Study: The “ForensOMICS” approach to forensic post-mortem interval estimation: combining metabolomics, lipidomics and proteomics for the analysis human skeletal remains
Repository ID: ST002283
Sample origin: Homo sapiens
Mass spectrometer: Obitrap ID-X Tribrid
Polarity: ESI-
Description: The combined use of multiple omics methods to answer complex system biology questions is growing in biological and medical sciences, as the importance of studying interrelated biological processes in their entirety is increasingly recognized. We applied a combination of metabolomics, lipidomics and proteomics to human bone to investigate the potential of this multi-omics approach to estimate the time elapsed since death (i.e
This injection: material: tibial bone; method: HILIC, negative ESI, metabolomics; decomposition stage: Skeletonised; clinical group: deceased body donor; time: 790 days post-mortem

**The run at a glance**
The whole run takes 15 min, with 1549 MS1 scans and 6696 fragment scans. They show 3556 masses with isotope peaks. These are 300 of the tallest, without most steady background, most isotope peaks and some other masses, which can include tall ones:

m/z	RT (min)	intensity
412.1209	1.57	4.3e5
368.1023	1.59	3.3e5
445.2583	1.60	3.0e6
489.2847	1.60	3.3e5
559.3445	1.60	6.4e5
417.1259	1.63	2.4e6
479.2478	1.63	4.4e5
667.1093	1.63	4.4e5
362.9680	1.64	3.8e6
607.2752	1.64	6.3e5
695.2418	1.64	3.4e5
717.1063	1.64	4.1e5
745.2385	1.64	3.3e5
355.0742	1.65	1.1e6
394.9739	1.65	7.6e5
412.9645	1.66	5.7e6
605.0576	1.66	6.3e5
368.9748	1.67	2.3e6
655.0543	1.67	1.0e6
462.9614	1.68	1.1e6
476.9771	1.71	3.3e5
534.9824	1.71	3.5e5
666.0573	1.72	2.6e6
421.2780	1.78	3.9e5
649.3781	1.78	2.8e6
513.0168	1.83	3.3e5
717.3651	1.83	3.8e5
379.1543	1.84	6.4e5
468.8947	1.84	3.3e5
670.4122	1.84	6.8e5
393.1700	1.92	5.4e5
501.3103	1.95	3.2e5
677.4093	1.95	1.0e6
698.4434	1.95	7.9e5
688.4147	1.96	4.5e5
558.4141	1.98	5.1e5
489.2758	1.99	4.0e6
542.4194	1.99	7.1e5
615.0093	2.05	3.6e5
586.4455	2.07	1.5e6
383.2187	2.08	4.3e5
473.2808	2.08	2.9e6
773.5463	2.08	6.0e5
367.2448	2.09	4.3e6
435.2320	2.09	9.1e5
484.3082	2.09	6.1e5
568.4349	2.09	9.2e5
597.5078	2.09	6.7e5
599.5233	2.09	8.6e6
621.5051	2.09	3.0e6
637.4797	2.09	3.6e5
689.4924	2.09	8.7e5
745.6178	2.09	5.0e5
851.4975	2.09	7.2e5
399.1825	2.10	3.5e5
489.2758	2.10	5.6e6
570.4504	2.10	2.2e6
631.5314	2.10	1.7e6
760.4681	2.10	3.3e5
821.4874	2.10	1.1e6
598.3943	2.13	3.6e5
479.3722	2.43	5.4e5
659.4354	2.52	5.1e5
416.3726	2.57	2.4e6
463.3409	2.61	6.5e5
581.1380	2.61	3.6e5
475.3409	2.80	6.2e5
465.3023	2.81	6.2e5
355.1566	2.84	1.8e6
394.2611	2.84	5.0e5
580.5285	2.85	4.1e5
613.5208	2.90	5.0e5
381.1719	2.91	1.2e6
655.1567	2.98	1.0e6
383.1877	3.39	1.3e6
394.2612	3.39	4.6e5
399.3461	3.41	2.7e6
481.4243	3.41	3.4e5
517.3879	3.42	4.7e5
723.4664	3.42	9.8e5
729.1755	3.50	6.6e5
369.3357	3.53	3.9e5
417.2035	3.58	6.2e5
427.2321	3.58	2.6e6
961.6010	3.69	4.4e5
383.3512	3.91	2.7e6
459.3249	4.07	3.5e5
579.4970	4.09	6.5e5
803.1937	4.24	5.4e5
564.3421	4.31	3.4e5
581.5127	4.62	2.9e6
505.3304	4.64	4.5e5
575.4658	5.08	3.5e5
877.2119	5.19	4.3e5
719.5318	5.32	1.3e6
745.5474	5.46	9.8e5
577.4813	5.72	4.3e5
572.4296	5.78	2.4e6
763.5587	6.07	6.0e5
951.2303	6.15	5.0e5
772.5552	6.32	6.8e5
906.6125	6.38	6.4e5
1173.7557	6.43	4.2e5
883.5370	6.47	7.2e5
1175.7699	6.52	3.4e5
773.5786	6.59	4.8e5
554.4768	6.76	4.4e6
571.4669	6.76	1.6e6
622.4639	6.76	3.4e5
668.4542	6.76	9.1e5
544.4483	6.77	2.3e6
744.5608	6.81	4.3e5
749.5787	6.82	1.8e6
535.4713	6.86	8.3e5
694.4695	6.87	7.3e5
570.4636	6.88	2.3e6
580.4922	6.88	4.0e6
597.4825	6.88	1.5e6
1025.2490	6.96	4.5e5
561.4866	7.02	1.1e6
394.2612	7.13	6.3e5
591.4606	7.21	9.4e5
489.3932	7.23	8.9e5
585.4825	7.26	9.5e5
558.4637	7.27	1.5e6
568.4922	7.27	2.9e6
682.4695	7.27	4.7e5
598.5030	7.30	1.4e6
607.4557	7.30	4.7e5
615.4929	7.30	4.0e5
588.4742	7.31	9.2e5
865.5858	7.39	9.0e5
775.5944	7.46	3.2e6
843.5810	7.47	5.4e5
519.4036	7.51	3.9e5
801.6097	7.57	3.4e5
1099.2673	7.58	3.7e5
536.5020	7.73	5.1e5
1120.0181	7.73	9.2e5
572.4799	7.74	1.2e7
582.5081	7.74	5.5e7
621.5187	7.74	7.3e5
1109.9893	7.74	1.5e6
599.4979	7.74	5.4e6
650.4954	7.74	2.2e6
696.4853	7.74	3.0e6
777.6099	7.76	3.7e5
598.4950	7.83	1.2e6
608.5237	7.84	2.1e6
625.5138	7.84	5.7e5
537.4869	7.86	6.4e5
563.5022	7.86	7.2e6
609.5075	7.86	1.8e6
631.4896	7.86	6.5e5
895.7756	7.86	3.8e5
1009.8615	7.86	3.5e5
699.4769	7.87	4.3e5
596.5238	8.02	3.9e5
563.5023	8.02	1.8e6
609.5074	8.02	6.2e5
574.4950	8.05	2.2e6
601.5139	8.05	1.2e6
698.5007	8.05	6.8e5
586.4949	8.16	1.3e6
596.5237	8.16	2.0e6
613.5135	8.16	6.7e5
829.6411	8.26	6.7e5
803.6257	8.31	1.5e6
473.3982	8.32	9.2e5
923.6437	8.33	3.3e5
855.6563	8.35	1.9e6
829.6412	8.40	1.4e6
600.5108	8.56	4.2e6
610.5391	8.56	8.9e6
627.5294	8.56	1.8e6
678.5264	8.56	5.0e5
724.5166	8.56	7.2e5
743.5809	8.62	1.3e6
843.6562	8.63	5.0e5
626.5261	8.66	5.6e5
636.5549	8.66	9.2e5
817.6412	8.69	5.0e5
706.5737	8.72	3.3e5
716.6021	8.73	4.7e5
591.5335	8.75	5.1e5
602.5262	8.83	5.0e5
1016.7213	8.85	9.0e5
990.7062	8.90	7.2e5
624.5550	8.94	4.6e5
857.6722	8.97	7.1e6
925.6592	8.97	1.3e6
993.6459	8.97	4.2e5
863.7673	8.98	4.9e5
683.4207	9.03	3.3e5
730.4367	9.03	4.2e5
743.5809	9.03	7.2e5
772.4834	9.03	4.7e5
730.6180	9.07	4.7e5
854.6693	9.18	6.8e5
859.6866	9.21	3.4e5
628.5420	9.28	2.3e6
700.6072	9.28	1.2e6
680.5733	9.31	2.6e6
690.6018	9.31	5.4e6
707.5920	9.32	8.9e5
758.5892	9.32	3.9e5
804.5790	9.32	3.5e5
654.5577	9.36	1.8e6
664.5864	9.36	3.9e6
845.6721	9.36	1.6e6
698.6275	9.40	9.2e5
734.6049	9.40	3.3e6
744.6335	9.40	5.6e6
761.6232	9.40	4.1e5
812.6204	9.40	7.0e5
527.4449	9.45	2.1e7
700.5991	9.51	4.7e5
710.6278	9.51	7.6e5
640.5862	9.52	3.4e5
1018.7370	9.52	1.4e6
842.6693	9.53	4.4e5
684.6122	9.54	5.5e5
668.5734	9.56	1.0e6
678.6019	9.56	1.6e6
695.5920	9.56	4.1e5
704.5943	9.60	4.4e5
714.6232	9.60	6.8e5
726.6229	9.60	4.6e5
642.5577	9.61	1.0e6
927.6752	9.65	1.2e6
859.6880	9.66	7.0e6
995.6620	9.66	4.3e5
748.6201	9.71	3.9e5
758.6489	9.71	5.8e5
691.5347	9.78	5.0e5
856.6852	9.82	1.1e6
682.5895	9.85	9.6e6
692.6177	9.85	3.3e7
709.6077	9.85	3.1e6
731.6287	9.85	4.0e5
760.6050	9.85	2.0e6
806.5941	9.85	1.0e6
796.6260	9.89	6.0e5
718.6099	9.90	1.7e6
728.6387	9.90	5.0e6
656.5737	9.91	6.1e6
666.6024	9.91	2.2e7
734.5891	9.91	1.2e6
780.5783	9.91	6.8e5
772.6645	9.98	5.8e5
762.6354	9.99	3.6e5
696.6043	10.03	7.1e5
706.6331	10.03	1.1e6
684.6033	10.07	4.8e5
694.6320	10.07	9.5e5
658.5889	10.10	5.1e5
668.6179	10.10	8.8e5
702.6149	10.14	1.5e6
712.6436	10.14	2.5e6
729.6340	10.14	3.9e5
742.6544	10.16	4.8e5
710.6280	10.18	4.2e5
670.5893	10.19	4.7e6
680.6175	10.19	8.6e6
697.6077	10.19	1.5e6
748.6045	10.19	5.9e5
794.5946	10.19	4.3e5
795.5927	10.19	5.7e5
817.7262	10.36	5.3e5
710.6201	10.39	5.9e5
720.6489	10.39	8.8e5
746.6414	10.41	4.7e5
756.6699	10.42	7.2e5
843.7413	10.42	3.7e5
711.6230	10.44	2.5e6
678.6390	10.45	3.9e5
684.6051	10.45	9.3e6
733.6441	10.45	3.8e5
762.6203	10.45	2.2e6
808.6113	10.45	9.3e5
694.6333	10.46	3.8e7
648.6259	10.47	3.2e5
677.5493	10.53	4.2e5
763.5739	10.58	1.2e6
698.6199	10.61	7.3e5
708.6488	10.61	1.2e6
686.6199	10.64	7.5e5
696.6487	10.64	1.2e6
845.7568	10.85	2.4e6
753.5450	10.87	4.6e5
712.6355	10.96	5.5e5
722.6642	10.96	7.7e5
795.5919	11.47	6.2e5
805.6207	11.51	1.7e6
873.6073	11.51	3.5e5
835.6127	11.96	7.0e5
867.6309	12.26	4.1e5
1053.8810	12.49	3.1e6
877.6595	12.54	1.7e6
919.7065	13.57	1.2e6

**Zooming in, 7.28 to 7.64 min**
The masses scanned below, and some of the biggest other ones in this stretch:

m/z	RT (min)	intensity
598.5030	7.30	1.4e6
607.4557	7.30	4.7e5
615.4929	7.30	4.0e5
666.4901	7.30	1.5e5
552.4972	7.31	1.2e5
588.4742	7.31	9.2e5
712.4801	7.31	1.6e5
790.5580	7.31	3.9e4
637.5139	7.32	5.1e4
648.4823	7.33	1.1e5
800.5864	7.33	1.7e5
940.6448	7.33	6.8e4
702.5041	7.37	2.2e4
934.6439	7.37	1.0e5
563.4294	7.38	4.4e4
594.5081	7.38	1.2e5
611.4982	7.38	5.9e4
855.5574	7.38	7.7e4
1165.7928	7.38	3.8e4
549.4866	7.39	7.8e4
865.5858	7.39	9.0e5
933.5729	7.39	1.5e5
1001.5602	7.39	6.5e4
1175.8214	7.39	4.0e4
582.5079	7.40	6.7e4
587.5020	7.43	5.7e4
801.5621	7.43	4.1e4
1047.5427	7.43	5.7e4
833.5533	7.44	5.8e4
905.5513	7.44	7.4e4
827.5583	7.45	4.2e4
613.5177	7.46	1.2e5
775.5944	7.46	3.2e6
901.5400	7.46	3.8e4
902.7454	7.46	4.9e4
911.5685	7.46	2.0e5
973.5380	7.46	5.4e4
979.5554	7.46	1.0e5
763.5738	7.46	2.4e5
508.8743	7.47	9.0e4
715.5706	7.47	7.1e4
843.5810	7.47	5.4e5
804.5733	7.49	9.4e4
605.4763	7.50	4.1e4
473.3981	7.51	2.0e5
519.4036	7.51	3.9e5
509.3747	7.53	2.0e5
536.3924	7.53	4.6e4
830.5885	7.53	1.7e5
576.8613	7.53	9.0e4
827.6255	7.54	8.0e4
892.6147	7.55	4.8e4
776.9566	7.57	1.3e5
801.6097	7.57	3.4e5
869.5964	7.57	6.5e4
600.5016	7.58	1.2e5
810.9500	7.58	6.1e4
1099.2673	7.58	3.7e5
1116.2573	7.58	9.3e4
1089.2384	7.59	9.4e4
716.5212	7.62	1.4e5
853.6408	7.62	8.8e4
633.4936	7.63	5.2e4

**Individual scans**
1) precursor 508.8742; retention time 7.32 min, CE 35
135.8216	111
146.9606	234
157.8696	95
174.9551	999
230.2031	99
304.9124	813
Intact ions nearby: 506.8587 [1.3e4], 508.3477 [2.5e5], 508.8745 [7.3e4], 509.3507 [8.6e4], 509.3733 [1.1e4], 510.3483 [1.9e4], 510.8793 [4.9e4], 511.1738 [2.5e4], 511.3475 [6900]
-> Likely inorganic or metal-containing ion. (p = 0.80) The spectrum may be mixed.

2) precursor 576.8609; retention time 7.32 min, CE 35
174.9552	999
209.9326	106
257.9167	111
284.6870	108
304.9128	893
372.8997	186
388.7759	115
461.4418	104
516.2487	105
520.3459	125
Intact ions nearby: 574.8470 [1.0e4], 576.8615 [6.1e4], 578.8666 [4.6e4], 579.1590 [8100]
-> Likely inorganic or metal-containing ion. (p = 0.80)

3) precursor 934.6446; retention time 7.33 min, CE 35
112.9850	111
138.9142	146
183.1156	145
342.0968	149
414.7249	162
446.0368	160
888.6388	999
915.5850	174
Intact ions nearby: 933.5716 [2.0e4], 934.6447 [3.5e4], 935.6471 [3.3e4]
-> Tentative composition C53H93NO10P-. This scan alone may not settle the call. (p = 0.72).
Peaks: m/z 888.6388 C52H91NO8P- (CH2O2 lost)

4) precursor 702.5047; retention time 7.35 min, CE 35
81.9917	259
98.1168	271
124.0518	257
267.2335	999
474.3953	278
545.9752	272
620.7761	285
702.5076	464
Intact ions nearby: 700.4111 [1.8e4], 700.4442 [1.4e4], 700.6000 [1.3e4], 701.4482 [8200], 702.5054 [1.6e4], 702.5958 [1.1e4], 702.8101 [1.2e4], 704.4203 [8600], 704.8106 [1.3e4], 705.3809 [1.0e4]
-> Tentative composition C38H73NO8P-. (p = 0.57) The spectrum may be mixed.
Peaks: m/z 702.5076 C38H73NO8P- (precursor) | m/z 474.3953 C30H52NO3- | m/z 267.2335 C17H31O2- | m/z 81.9917 C3NO2-

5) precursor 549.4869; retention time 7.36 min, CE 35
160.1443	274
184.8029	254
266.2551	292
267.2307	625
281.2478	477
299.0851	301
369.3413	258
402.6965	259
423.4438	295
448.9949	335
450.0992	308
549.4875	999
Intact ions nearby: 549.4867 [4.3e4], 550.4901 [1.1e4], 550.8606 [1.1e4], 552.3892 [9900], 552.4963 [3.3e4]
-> Tentative composition C35H65O4-.

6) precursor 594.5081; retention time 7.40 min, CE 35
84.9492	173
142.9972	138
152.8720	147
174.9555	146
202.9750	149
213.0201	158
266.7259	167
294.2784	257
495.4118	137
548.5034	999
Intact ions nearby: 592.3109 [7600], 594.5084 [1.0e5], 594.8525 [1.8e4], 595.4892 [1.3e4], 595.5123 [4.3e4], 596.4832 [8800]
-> Tentative composition C36H68NO5-. (p = 0.69).
Peaks: m/z 548.5034 C35H66NO3- (CH2O2 lost) | m/z 294.2784 C19H36NO- | m/z 142.9972 C5H3O5-

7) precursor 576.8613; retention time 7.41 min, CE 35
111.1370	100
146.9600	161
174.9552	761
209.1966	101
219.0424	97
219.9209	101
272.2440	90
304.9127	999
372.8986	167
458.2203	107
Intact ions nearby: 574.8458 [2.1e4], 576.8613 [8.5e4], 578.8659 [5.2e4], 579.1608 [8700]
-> Likely inorganic or metal-containing ion. (p = 0.80)

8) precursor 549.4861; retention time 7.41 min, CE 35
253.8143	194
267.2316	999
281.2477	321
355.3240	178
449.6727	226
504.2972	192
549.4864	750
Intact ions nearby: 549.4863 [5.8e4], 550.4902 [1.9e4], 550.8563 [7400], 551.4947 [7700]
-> Tentative composition C35H65O4-. (p = 0.75).
Peaks: m/z 549.4864 C35H65O4- (precursor) | m/z 281.2477 C18H33O2- | m/z 267.2316 C17H31O2-

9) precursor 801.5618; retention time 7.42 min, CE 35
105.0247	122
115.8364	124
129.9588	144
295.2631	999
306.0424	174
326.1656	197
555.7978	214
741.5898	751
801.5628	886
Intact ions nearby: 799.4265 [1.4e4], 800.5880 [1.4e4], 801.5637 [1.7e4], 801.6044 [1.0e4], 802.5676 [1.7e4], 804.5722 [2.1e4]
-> Tentative composition C44H82O10P-. This scan alone may not settle the call.

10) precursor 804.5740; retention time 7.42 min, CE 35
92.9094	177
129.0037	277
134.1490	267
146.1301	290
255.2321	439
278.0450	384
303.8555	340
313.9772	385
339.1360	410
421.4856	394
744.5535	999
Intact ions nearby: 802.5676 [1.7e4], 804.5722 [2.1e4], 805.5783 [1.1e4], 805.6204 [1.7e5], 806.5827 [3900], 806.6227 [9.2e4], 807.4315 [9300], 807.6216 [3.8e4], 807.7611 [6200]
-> Tentatively the lipid PE 36:1 (C41H80NO8P, [M+CH3COO]-). (p = 0.57).
Peaks: m/z 744.5535 C41H79NO8P- (C2H4O2 lost) | m/z 255.2321 C16H31O2-

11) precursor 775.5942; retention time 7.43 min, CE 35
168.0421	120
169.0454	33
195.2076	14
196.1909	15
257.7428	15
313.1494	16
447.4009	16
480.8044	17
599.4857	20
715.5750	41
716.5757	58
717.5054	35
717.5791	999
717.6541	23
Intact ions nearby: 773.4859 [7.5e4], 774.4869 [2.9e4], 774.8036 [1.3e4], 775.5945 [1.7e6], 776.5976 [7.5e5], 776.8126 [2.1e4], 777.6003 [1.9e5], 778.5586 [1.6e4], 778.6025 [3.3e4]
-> Likely formula C41H83N2O6P ([M+HCOO]-, ion C42H84N2O8P-). (p = 0.90).
Peaks: m/z 717.5791 C41H82O7P- (CH2N2O lost) | m/z 715.5750 C40H80N2O6P- (C2H4O2 lost) | m/z 168.0421 C4H11NO4P-

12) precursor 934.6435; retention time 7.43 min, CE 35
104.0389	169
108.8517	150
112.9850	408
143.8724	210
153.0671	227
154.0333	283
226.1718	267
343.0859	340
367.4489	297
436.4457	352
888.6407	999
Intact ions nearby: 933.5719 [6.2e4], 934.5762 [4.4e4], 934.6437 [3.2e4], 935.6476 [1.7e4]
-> Tentative composition C53H93NO10P-. This scan alone may not settle the call. (p = 0.73) The spectrum may be mixed.
Peaks: m/z 888.6407 C52H91NO8P- (CH2O2 lost) | m/z 153.0671 C5H14O3P-

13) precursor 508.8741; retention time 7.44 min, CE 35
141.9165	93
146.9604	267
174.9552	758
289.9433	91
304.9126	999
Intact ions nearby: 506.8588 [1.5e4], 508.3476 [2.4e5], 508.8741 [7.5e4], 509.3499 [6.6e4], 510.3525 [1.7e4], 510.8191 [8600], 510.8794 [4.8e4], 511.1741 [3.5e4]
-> Likely inorganic or metal-containing ion. (p = 0.80) The spectrum may be mixed.

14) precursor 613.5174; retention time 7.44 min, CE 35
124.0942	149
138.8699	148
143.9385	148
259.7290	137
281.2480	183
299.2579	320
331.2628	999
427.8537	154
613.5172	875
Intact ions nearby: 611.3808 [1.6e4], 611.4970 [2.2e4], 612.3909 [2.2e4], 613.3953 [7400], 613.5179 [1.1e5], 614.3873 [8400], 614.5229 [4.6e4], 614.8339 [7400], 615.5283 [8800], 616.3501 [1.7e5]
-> Composition C40H69O4-; not identified further. (p = 0.94).
Peaks: m/z 613.5172 C40H69O4- (precursor) | m/z 331.2628 C22H35O2- | m/z 299.2579 C18H35O3- | m/z 281.2480 C18H33O2-
Candidates for C40H70O4 [M-H]-, with the chance of each: CCCCCC=CCC=CCC=CCC=CCCCCCC(=O)OC(CCCCCCCCCCCCCCC)CC(=O)O (7%) | CCC=CCC=CCC=CCC=CCCCCCCCCC(=O)OC(CCCCCCCCC)CCCCCCCC(=O)O (7%) | CCCCCC=CCC=CCC=CCC=CCCCCCC(=O)OC(CCCCC)CCCCCCCCCCCC(=O)O (4%) | CCCCCC=CCC=CCC=CCC=CCCCCCC(=O)OC(CCCCCCCCCC)CCCCCCC(=O)O (4%) | CCCCCC=CCC=CCC=CCC=CCCCCCC(=O)OC(CCCCCCCC)CCCCCCCCC(=O)O (3%) | none of these (75%)

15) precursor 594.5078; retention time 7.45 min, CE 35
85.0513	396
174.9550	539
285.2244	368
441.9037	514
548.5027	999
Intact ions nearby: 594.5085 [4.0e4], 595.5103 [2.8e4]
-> Tentative composition C36H68NO5-.

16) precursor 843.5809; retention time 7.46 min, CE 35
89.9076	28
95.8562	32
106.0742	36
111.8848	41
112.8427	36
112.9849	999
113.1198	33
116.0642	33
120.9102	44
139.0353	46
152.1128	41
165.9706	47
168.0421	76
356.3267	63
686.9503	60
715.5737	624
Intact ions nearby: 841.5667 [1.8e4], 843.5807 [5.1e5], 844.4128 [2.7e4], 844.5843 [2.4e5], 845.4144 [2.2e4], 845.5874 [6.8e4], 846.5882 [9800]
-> Elutes with scan 11, and together they fit one molecule, C41H83N2O6P, as [M+HCOO]- there and [M+HCOO+HCOONa]- here. The ion is then C43H85N2NaO10P-.
Peaks: m/z 356.3267 C23H43NNa- | m/z 139.0353 C2H7N2O5- | m/z 112.9849 C2H2NaO4-

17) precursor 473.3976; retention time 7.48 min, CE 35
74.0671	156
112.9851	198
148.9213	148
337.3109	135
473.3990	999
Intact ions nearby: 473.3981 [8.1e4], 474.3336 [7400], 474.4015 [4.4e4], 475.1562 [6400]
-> Tentative composition C31H53O3-. Another ion of the same compound would help confirm this.

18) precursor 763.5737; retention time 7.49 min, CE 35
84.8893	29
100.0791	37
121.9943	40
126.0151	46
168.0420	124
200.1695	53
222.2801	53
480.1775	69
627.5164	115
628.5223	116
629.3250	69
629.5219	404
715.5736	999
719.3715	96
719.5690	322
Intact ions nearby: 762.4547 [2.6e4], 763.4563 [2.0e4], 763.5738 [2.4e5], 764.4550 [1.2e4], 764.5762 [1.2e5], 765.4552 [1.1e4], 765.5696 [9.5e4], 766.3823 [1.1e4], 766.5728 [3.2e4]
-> Tentative composition C45H79O9-. Another ion of the same compound would help confirm this.

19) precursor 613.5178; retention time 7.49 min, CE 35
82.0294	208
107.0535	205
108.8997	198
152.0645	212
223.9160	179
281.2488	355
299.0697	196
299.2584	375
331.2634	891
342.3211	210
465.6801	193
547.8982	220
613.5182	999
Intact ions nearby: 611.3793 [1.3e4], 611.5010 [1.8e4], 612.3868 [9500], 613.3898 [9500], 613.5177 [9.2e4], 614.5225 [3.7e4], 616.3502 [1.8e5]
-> Likely formula C40H70O4 ([M-H]-, ion C40H69O4-).

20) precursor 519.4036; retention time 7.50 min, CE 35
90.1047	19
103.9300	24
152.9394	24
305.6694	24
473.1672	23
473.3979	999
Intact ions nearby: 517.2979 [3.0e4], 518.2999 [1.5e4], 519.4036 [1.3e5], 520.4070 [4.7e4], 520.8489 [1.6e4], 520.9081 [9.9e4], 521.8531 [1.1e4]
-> Comes out with scan 17, and together they fit one molecule, C31H54O3, as [M-H]- there and [M+HCOO]- here. So this ion is probably C32H55O5-.
Peaks: m/z 473.3979 C31H53O3- (CH2O2 lost)

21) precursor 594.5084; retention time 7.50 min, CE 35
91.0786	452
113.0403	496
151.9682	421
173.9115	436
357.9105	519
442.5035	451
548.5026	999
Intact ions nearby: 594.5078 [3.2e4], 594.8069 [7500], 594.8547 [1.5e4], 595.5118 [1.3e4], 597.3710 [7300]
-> Tentative composition C36H68NO5-.

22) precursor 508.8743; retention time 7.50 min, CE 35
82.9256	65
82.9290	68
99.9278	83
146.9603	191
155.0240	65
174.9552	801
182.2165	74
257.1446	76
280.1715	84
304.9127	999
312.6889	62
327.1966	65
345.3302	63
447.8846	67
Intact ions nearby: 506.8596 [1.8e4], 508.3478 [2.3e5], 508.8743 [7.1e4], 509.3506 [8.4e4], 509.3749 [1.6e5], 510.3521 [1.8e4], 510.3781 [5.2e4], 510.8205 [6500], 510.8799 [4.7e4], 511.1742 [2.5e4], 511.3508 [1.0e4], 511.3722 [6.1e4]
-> Likely inorganic or metal-containing ion. (p = 0.80) The spectrum may be mixed.

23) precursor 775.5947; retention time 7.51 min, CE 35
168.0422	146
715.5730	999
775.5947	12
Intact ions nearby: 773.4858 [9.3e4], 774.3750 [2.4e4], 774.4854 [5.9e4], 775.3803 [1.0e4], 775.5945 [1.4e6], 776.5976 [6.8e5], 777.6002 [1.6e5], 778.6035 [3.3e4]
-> [M+HCOO]- of SM 36:1;O2, C41H83N2O6P. (p = 0.96).
Peaks: m/z 775.5947 C42H84N2O8P- (precursor) | m/z 715.5730 C40H80N2O6P- (C2H4O2 lost) | m/z 168.0422 C4H11NO4P-

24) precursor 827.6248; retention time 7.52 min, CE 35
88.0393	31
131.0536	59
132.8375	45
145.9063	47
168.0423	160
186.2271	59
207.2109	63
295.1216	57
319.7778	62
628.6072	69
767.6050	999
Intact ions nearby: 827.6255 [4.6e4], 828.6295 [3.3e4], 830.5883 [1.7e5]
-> Fragments are those of a sphingomyelin. Mass fits SM 40:3;O2, C45H87N2O6P, as [M+HCOO]-.
Peaks: m/z 767.6050 C44H84N2O6P- (C2H4O2 lost) | m/z 207.2109 C15H27- | m/z 168.0423 C4H11NO4P-

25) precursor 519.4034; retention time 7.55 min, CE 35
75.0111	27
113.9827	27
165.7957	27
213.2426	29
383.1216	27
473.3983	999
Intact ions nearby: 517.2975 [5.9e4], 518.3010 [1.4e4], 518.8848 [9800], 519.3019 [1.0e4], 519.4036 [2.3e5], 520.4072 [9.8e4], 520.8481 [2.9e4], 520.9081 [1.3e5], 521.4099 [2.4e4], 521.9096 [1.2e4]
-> Elutes with scan 17, and together they fit one molecule, C31H54O3, as [M-H]- there and [M+HCOO]- here. That would make the ion C32H55O5-.
Peaks: m/z 473.3983 C31H53O3- (CH2O2 lost)

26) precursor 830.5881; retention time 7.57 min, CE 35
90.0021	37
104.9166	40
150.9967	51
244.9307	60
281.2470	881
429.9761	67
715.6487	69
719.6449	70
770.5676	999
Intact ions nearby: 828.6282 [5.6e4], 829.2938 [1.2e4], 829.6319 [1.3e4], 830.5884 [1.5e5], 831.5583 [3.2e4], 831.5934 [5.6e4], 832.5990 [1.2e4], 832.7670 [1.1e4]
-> The fragments point to phosphatidylcholine: PC 18:1_18:1, C44H84NO8P, [M+HCOO]-. Double-bond positions are not determined.
Peaks: m/z 770.5676 C43H81NO8P- (C2H4O2 lost) | m/z 281.2470 C18H33O2-

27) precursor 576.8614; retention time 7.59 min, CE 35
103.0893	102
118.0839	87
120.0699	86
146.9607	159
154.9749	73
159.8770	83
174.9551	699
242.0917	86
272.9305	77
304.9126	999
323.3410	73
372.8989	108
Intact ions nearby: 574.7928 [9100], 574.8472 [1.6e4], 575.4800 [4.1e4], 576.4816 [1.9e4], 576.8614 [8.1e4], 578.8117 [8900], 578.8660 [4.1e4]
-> Likely inorganic or metal-containing ion. (p = 0.80)

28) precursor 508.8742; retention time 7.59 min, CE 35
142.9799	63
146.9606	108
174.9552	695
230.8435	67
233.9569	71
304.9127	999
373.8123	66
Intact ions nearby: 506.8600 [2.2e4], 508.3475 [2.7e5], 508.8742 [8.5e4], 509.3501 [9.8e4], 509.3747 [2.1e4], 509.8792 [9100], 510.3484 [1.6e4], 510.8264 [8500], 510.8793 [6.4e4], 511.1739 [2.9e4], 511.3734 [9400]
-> Likely inorganic or metal-containing ion. (p = 0.80) The spectrum may be mixed.

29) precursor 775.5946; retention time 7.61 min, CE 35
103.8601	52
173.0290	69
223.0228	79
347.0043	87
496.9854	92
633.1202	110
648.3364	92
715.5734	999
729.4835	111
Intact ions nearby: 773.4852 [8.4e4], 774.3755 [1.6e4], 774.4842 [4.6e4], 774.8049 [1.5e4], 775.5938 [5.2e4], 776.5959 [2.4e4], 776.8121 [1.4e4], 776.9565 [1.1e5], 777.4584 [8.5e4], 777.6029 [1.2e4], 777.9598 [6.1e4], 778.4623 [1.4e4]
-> Tentatively the lipid PE-Cer 38:1;O2 (C40H81N2O6P, [M+CH3COO]-). (p = 0.55).
Peaks: m/z 715.5734 C40H80N2O6P- (C2H4O2 lost)

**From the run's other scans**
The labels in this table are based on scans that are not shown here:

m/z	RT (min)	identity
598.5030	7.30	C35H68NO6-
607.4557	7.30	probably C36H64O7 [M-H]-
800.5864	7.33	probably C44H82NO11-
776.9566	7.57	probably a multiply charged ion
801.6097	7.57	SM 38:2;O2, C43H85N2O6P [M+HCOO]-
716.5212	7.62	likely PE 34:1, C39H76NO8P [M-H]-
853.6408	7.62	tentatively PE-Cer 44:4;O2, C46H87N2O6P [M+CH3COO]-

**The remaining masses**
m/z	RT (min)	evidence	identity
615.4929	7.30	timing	probably [M+NO3]- of the molecule that gives 598.5030 (C34H67NO4)
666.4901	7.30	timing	probably [M+HCOO+HCOONa]- of the molecule that gives 598.5030 (C34H67NO4)
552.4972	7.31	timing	probably [M-H]- of the molecule that gives 598.5030 (C34H67NO4)
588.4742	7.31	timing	probably [M+Cl]- of the molecule that gives 598.5030 (C34H67NO4)
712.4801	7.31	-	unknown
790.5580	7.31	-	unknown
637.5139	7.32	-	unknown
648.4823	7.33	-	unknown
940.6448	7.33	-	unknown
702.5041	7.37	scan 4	tentatively C38H73NO8P- (the spectrum may be mixed)
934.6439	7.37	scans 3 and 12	tentatively C53H93NO10P-
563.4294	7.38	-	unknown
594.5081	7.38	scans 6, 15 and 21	tentatively C36H68NO5-
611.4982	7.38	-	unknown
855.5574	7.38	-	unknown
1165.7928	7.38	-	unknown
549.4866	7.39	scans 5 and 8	tentatively C35H65O4-
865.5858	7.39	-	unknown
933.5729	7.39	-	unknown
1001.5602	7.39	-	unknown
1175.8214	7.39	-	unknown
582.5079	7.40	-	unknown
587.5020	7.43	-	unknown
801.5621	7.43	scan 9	tentatively C44H82O10P-
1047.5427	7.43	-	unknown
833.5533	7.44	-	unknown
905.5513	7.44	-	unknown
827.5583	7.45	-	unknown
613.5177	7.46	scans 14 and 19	probably C40H70O4 [M-H]-
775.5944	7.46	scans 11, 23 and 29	SM 36:1;O2, C41H83N2O6P [M+HCOO]-
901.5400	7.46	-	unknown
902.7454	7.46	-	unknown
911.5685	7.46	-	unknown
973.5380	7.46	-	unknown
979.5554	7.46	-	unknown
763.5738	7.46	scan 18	tentatively C45H79O9-
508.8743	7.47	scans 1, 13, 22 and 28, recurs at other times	probably an inorganic or metal-containing ion (perhaps background, or a peak's tail)
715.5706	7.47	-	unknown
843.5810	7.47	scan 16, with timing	probably [M+HCOO+HCOONa]- of the molecule that gives 775.5944 (SM 36:1;O2)
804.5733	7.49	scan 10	tentatively PE 36:1, C41H80NO8P [M+CH3COO]-
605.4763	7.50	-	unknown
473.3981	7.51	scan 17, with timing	probably [M-H]- of the molecule that gives 519.4036 (tentatively C31H54O3)
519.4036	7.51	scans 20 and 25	tentatively C32H55O5-, which with 473.3981, 509.3747 and 536.3924 fits [M+HCOO]- of C31H54O3
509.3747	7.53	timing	probably [M+Cl]- of the molecule that gives 519.4036 (tentatively C31H54O3)
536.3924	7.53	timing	probably [M+NO3]- of the molecule that gives 519.4036 (tentatively C31H54O3)
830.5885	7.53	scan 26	PC 18:1_18:1, C44H84NO8P [M+HCOO]-
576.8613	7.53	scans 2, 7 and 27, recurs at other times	probably an inorganic or metal-containing ion (perhaps background, or a peak's tail)
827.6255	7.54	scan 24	SM 40:3;O2, C45H87N2O6P [M+HCOO]-
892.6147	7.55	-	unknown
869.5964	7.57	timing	probably [M+HCOO+HCOONa]- of the molecule that gives 801.6097 (SM 38:2;O2)
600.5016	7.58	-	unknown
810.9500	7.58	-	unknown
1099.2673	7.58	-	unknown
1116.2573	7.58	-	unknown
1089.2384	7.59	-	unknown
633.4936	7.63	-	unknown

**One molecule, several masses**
- At 7.30 min, 5 masses probably come from one molecule, C34H67NO4: 598.5030 [M+HCOO]-, 552.4972 [M-H]-, 588.4742 [M+Cl]-, 615.4929 [M+NO3]- and 666.4901 [M+HCOO+HCOONa]-.
- At 7.46 min, 2 masses probably come from one molecule, SM 36:1;O2 (C41H83N2O6P): 775.5944 [M+HCOO]- and 843.5810 [M+HCOO+HCOONa]-.
- At 7.51 min, 4 masses probably come from one molecule, C31H54O3: 519.4036 [M+HCOO]-, 473.3981 [M-H]-, 509.3747 [M+Cl]- and 536.3924 [M+NO3]-.
- At 7.57 min, 2 masses probably come from one molecule, SM 38:2;O2 (C43H85N2O6P): 801.6097 [M+HCOO]- and 869.5964 [M+HCOO+HCOONa]-.